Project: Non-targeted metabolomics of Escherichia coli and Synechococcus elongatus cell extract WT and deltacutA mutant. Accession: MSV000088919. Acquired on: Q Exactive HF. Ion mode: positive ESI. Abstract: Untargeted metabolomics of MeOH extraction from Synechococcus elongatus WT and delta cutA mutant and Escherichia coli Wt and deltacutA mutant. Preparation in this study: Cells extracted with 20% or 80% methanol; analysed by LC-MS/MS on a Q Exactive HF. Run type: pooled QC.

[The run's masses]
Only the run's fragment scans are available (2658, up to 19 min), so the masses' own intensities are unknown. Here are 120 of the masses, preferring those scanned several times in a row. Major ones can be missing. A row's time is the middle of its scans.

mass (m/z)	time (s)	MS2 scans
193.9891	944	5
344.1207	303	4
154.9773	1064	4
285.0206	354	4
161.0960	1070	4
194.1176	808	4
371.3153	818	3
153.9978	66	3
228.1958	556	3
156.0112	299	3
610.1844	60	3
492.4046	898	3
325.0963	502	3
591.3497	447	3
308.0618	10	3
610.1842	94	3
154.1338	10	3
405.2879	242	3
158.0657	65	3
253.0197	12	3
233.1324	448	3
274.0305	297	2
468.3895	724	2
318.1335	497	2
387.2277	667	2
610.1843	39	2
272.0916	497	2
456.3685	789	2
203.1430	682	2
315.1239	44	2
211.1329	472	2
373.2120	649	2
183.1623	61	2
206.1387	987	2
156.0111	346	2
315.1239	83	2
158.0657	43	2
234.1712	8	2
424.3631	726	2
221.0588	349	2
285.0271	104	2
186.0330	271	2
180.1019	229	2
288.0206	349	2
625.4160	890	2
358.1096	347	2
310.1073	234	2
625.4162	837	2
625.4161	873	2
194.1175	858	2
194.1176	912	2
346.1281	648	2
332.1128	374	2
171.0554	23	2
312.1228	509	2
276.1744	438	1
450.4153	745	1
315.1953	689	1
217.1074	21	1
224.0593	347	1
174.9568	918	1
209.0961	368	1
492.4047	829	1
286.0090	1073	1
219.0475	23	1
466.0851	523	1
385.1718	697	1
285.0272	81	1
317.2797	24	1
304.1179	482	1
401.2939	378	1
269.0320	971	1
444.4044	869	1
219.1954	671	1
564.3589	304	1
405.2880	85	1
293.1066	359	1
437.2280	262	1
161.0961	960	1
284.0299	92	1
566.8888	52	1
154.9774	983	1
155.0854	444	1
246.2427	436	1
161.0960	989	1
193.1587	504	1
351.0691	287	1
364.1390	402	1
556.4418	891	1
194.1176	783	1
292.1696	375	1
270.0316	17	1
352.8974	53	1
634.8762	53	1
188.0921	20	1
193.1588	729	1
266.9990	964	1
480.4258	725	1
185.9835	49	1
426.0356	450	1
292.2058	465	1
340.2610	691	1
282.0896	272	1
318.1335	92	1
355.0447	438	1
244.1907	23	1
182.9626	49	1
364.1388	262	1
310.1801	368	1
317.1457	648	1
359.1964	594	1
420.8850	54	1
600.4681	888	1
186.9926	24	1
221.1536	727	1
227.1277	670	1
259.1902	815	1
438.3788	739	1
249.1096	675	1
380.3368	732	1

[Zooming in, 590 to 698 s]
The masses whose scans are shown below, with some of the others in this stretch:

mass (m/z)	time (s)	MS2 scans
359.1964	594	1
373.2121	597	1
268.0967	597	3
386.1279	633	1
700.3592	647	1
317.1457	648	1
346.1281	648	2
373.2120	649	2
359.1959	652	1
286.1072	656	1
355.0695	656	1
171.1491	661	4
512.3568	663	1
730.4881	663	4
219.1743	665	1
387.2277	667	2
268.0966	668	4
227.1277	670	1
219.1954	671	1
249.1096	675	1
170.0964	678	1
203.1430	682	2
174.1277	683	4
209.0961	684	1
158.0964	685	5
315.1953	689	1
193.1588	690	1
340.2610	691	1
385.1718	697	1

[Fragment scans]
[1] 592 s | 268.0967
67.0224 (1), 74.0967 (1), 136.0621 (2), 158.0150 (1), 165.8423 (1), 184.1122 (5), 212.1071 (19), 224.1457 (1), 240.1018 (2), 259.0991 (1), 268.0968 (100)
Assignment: Ion formula C16H14NO3+; adduct and structure open. Class: Coumarins and derivatives.
Peak formulas, by exact mass: 184.1122 C13H14N+ (loss of C3O3); 212.1071 C14H14NO+ (loss of C2O2); 240.1018 C15H14NO2+ (loss of CO); 268.0968 C16H14NO3+ (precursor)

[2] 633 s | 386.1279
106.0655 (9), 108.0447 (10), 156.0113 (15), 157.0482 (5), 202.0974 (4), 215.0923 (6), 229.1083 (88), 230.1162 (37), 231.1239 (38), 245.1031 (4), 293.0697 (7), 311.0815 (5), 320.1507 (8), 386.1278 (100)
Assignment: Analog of Sulfapyrazole (Cc1cc(NS(=O)(=O)c2ccc(N)cc2)n(-c2ccccc2)n1); mass difference +57.0215, +C2H3NO. Formula C18H19N5O3S, [M+H]+. The scaffold is a hypothesis.
Peak formulas, by exact mass: 106.0655 C7H8N+; 108.0447 C6H6NO+; 156.0113 C6H6NO2S+; 202.0974 C11H12N3O+; 215.0923 C11H11N4O+; 229.1083 C12H13N4O+; 230.1162 C12H14N4O+•; 231.1239 C12H15N4O+; 293.0697 C12H13N4O3S+ (loss of C6H7N); 386.1278 C18H20N5O3S+ (precursor)

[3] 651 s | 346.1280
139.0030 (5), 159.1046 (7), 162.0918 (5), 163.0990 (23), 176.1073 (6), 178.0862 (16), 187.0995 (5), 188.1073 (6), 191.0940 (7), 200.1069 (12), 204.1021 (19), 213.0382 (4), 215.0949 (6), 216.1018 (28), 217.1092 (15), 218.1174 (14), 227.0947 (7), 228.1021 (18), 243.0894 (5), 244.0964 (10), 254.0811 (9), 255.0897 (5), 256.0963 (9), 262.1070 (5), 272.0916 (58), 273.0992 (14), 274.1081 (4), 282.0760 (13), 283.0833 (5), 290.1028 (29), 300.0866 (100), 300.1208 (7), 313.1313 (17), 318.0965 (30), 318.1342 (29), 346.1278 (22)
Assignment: Tentative composition C18H20NO6+.
Peak formulas, by exact mass: 162.0918 C10H12NO+; 163.0990 C10H13NO+•; 176.1073 C11H14NO+; 178.0862 C10H12NO2+; 188.1073 C12H14NO+; 200.1069 C13H14NO+; 204.1021 C12H14NO2+; 216.1018 C13H14NO2+; 217.1092 C13H15NO2+•; 218.1174 C13H16NO2+; 228.1021 C14H14NO2+; 244.0964 C14H14NO3+; 254.0811 C15H12NO3+ (loss of C3H8O3); 256.0963 C15H14NO3+ (loss of C3H6O3); 262.1070 C14H16NO4+ (loss of C4H4O2); 272.0916 C15H14NO4+ (loss of C3H6O2); 273.0992 C15H15NO4+•; 274.1081 C15H16NO4+ (loss of C3H4O2); 282.0760 C16H12NO4+; 290.1028 C15H16NO5+ (loss of C3H4O); 300.0866 C16H14NO5+ (loss of C2H6O); 318.1342 C17H20NO5+ (loss of CO); 346.1278 C18H20NO6+ (precursor)

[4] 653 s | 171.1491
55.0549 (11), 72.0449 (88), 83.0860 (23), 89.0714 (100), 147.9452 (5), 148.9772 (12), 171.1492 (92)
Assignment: C9H19N2O+; most likely C9H18N2O as [M+H]+. No structure assigned.
Peak formulas, by exact mass: 55.0549 C4H7+; 72.0449 C3H6NO+ (loss of C6H13N); 83.0860 C6H11+ (loss of C3H8N2O); 89.0714 C3H9N2O+ (loss of C6H10); 171.1492 C9H19N2O+ (precursor)
Structure candidates for C9H18N2O [M+H]+, most likely first: 3-Cyclohexyl-1,1-dimethylurea, CN(C)C(=O)NC1CCCCC1: 0.28; something else: 0.72

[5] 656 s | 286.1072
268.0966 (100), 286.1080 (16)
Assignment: Likely Coumarin 343, O=C(O)c1cc2cc3c4c(c2oc1=O)CCCN4CCC3 (C16H15NO4, [M+H]+).
Peak formulas, by exact mass: 268.0966 C16H14NO3+ (loss of H2O); 286.1080 C16H16NO4+ (precursor)
Structure candidates for C16H15NO4 [M+H]+, most likely first: Coumarin 343, O=C(O)c1cc2cc3c4c(c2oc1=O)CCCN4CCC3: 0.79; something else: 0.21

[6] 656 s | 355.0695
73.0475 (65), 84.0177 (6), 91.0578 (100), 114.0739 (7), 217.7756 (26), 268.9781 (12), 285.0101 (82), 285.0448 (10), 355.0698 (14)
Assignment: Likely siloxane background ion.

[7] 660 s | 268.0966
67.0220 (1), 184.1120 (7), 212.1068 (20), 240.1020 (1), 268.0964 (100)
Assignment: Ion formula C16H14NO3+; adduct and structure open. Class: Coumarins and derivatives.
Peak formulas, by exact mass: 184.1120 C13H14N+ (loss of C3O3); 212.1068 C14H14NO+ (loss of C2O2); 240.1020 C15H14NO2+ (loss of CO); 268.0964 C16H14NO3+ (precursor)

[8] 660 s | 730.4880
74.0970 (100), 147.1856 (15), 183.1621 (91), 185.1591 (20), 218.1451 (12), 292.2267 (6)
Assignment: Formula candidates: C42H68NO9+ 0.46. Fragments with one fitting formula: 74.0970 C4H12N+.

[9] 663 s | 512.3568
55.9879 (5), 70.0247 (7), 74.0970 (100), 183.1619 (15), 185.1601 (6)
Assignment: Formula candidates: C28H50NO7+ 0.14. Fragments with one fitting formula: 74.0970 C4H12N+.

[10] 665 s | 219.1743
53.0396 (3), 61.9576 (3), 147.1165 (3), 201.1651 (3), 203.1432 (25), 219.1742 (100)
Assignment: C15H23O+; most likely C15H22O as [M+H]+. No structure assigned.
Peak formulas, by exact mass: 53.0396 C4H5+; 147.1165 C11H15+ (loss of C4H8O); 203.1432 C14H19O+ (loss of CH4); 219.1742 C15H23O+ (precursor)
Structure candidates for C15H22O [M+H]+, most likely first: 2,2,3,4,5,6,7-heptamethyl-4H-1-benzofuran, CC1=C2OC(C)(C)C(C)=C2C(C)C(C)=C1C: 0.07; 9-methylpentacyclo[7.3.1.14,12.02,7.06,11]tetradecan-4-ol, CC12CC3C4CC5(O)CC3C(C1)C(C5)C4C2: 0.06; C=C1CC(O)(C(=C)C)CCC2=C(C)CCC12: 0.05; 2-[1-methyl-2,4-bis(prop-1-en-2-yl)cyclohexyl]ethenone, C=C(C)C1CCC(C)(C=C=O)C(C(=C)C)C1: 0.03; something else: 0.79

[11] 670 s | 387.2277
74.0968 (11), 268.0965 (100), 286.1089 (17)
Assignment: Tentative composition C22H31N2O4+. Some main peaks are unassigned, so the spectrum may be mixed.

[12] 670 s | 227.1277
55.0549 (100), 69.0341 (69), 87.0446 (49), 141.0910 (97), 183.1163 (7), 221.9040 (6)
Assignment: C12H19O4+; most likely C12H18O4 as [M+H]+. No structure assigned. Class: Carboxylic acids and derivatives.
Peak formulas, by exact mass: 55.0549 C4H7+; 69.0341 C4H5O+; 87.0446 C4H7O2+; 141.0910 C8H13O2+ (loss of C4H6O2)
Structure candidates for C12H18O4 [M+H]+, most likely first: 1,3-Butyleneglycol dimethacrylate, C=C(C)C(=O)OCCC(C)OC(=O)C(=C)C: 0.49; Butane-1,4-diyl bis(2-methylprop-2-enoate), C=C(C)C(=O)OCCCCOC(=O)C(=C)C: 0.21; 4-[(E)-but-2-enoyl]oxybutyl (E)-but-2-enoate, CC=CC(=O)OCCCCOC(=O)C=CC: 0.06; [3-[(E)-but-2-enoyl]oxy-2-methylpropyl] (E)-but-2-enoate, CC=CC(=O)OCC(C)COC(=O)C=CC: 0.04; something else: 0.20

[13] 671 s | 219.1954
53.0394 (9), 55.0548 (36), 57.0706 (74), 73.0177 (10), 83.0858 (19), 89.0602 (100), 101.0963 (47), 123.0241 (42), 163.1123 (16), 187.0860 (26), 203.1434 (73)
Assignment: C12H27O3+; most likely C12H26O3 as [M+H]+. No structure assigned. Class: Organooxygen compounds.
Peak formulas, by exact mass: 53.0394 C4H5+; 55.0548 C4H7+; 57.0706 C4H9+; 83.0858 C6H11+; 101.0963 C6H13O+
Structure candidates for C12H26O3 [M+H]+, most likely first: 1-[2-(2-butoxyethoxy)ethoxy]butane, CCCCOCCOCCOCCCC: 0.36; something else: 0.64

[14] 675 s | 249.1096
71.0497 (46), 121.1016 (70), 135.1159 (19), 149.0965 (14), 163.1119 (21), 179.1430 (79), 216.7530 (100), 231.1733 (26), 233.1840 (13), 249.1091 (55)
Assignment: Comes out with scan 12, and the two masses fit one molecule, C12H18O4, as [M+H]+ there and [M+Na]+ here. The ion is then C12H18NaO4+.

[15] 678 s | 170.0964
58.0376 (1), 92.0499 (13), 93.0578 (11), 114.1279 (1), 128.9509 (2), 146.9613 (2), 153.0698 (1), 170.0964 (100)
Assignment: Ion formula C12H12N+; adduct and structure open. Class: Benzene and substituted derivatives.
Peak formulas, by exact mass: 92.0499 C6H6N+ (loss of C6H6); 93.0578 C6H7N+•; 153.0698 C12H9+ (loss of NH3); 170.0964 C12H12N+ (precursor)

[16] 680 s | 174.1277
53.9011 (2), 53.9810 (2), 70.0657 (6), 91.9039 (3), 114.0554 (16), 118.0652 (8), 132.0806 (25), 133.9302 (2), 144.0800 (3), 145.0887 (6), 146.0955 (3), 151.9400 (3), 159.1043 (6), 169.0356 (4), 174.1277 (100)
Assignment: Likely 2,2,4-Trimethyl-1,2-dihydroquinoline, CC1=CC(C)(C)Nc2ccccc21 (C12H15N, [M+H]+). Class: Quinolines and derivatives. A better scan would help confirm this.
Peak formulas, by exact mass: 70.0657 C4H8N+; 118.0652 C8H8N+ (loss of C4H8); 132.0806 C9H10N+ (loss of C3H6); 144.0800 C10H10N+ (loss of C2H6); 145.0887 C10H11N+•; 159.1043 C11H13N+•; 174.1277 C12H16N+ (precursor)
Structure candidates for C12H15N [M+H]+, most likely first: 2,2,4-Trimethyl-1,2-dihydroquinoline, CC1=CC(C)(C)Nc2ccccc21: 0.81; something else: 0.19

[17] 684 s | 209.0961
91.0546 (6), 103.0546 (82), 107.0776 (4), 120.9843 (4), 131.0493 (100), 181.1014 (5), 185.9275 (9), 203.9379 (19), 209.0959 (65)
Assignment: Ion formula C15H13O+; adduct and structure open.
Peak formulas, by exact mass: 91.0546 C7H7+; 103.0546 C8H7+; 131.0493 C9H7O+ (loss of C6H6); 181.1014 C14H13+ (loss of CO); 209.0959 C15H13O+ (precursor)

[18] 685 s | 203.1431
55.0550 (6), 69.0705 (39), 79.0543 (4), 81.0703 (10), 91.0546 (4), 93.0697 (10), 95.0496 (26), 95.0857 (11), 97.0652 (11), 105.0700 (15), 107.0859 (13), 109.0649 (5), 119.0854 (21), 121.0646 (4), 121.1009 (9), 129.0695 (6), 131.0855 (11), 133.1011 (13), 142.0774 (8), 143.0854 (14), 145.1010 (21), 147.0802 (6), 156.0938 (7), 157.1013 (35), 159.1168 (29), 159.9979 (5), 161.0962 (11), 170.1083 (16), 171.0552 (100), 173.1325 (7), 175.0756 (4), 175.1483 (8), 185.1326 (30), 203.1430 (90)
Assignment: Ion formula C14H19O+; adduct and structure open.
Peak formulas, by exact mass: 55.0550 C4H7+; 69.0705 C5H9+; 79.0543 C6H7+; 81.0703 C6H9+; 91.0546 C7H7+; 93.0697 C7H9+; 95.0496 C6H7O+; 95.0857 C7H11+; 97.0652 C6H9O+; 105.0700 C8H9+ (loss of C6H10O); 107.0859 C8H11+ (loss of C6H8O); 109.0649 C7H9O+ (loss of C7H10); 119.0854 C9H11+ (loss of C5H8O); 121.0646 C8H9O+ (loss of C6H10); 121.1009 C9H13+ (loss of C5H6O); 129.0695 C10H9+ (loss of C4H10O); 131.0855 C10H11+ (loss of C4H8O); 133.1011 C10H13+ (loss of C4H6O); 143.0854 C11H11+ (loss of C3H8O); 145.1010 C11H13+ (loss of C3H6O); 147.0802 C10H11O+ (loss of C4H8); 157.1013 C12H13+ (loss of C2H6O); 159.1168 C12H15+ (loss of C2H4O); 161.0962 C11H13O+ (loss of C3H6); 170.1083 C13H14+•; 173.1325 C13H17+ (loss of CH2O); 175.1483 C13H19+ (loss of CO); 185.1326 C14H17+ (loss of H2O); 203.1430 C14H19O+ (precursor)

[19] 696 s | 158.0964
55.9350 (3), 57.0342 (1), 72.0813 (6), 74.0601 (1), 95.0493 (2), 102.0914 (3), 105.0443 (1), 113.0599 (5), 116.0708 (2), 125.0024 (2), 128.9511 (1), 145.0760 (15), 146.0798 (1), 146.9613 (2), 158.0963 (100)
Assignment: No annotation.

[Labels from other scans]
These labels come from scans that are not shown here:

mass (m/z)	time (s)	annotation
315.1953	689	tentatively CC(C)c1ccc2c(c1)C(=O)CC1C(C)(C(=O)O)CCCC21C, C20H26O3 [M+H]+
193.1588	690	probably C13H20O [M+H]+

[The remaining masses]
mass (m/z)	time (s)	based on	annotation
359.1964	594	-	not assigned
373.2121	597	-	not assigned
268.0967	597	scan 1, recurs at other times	C16H14NO3+ (perhaps background, or a peak's tail)
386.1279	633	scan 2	probably C18H19N5O3S [M+H]+
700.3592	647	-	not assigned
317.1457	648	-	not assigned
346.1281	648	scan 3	tentatively C18H20NO6+
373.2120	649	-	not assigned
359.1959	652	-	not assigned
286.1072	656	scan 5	likely Coumarin 343, C16H15NO4 [M+H]+, usually a lab contaminant
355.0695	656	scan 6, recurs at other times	probably a siloxane background ion (perhaps background, or a peak's tail)
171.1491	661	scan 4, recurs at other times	probably C9H18N2O [M+H]+ (perhaps background, or a peak's tail)
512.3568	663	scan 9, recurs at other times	not assigned (perhaps background, or a peak's tail)
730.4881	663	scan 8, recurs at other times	not assigned (perhaps background, or a peak's tail)
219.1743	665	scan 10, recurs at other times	probably C15H22O [M+H]+ (perhaps background, or a peak's tail)
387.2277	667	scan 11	tentatively C22H31N2O4+ (the spectrum may be mixed)
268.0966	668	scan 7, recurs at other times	C16H14NO3+ (perhaps background, or a peak's tail)
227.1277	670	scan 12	probably C12H18O4 [M+H]+
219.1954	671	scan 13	probably C12H26O3 [M+H]+
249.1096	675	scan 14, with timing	probably [M+Na]+ of the molecule that gives 227.1277 (C12H18O4)
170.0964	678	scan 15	C12H12N+
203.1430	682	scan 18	C14H19O+
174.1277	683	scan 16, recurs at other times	likely 2,2,4-Trimethyl-1,2-dihydroquinoline, C12H15N [M+H]+, usually a lab contaminant (perhaps background, or a peak's tail)
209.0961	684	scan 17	C15H13O+
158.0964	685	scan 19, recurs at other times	not assigned (perhaps background, or a peak's tail)
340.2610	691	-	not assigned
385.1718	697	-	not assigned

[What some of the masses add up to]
- At 670 s, 2 masses probably come from one molecule, C12H18O4: 227.1277 [M+H]+ and 249.1096 [M+Na]+.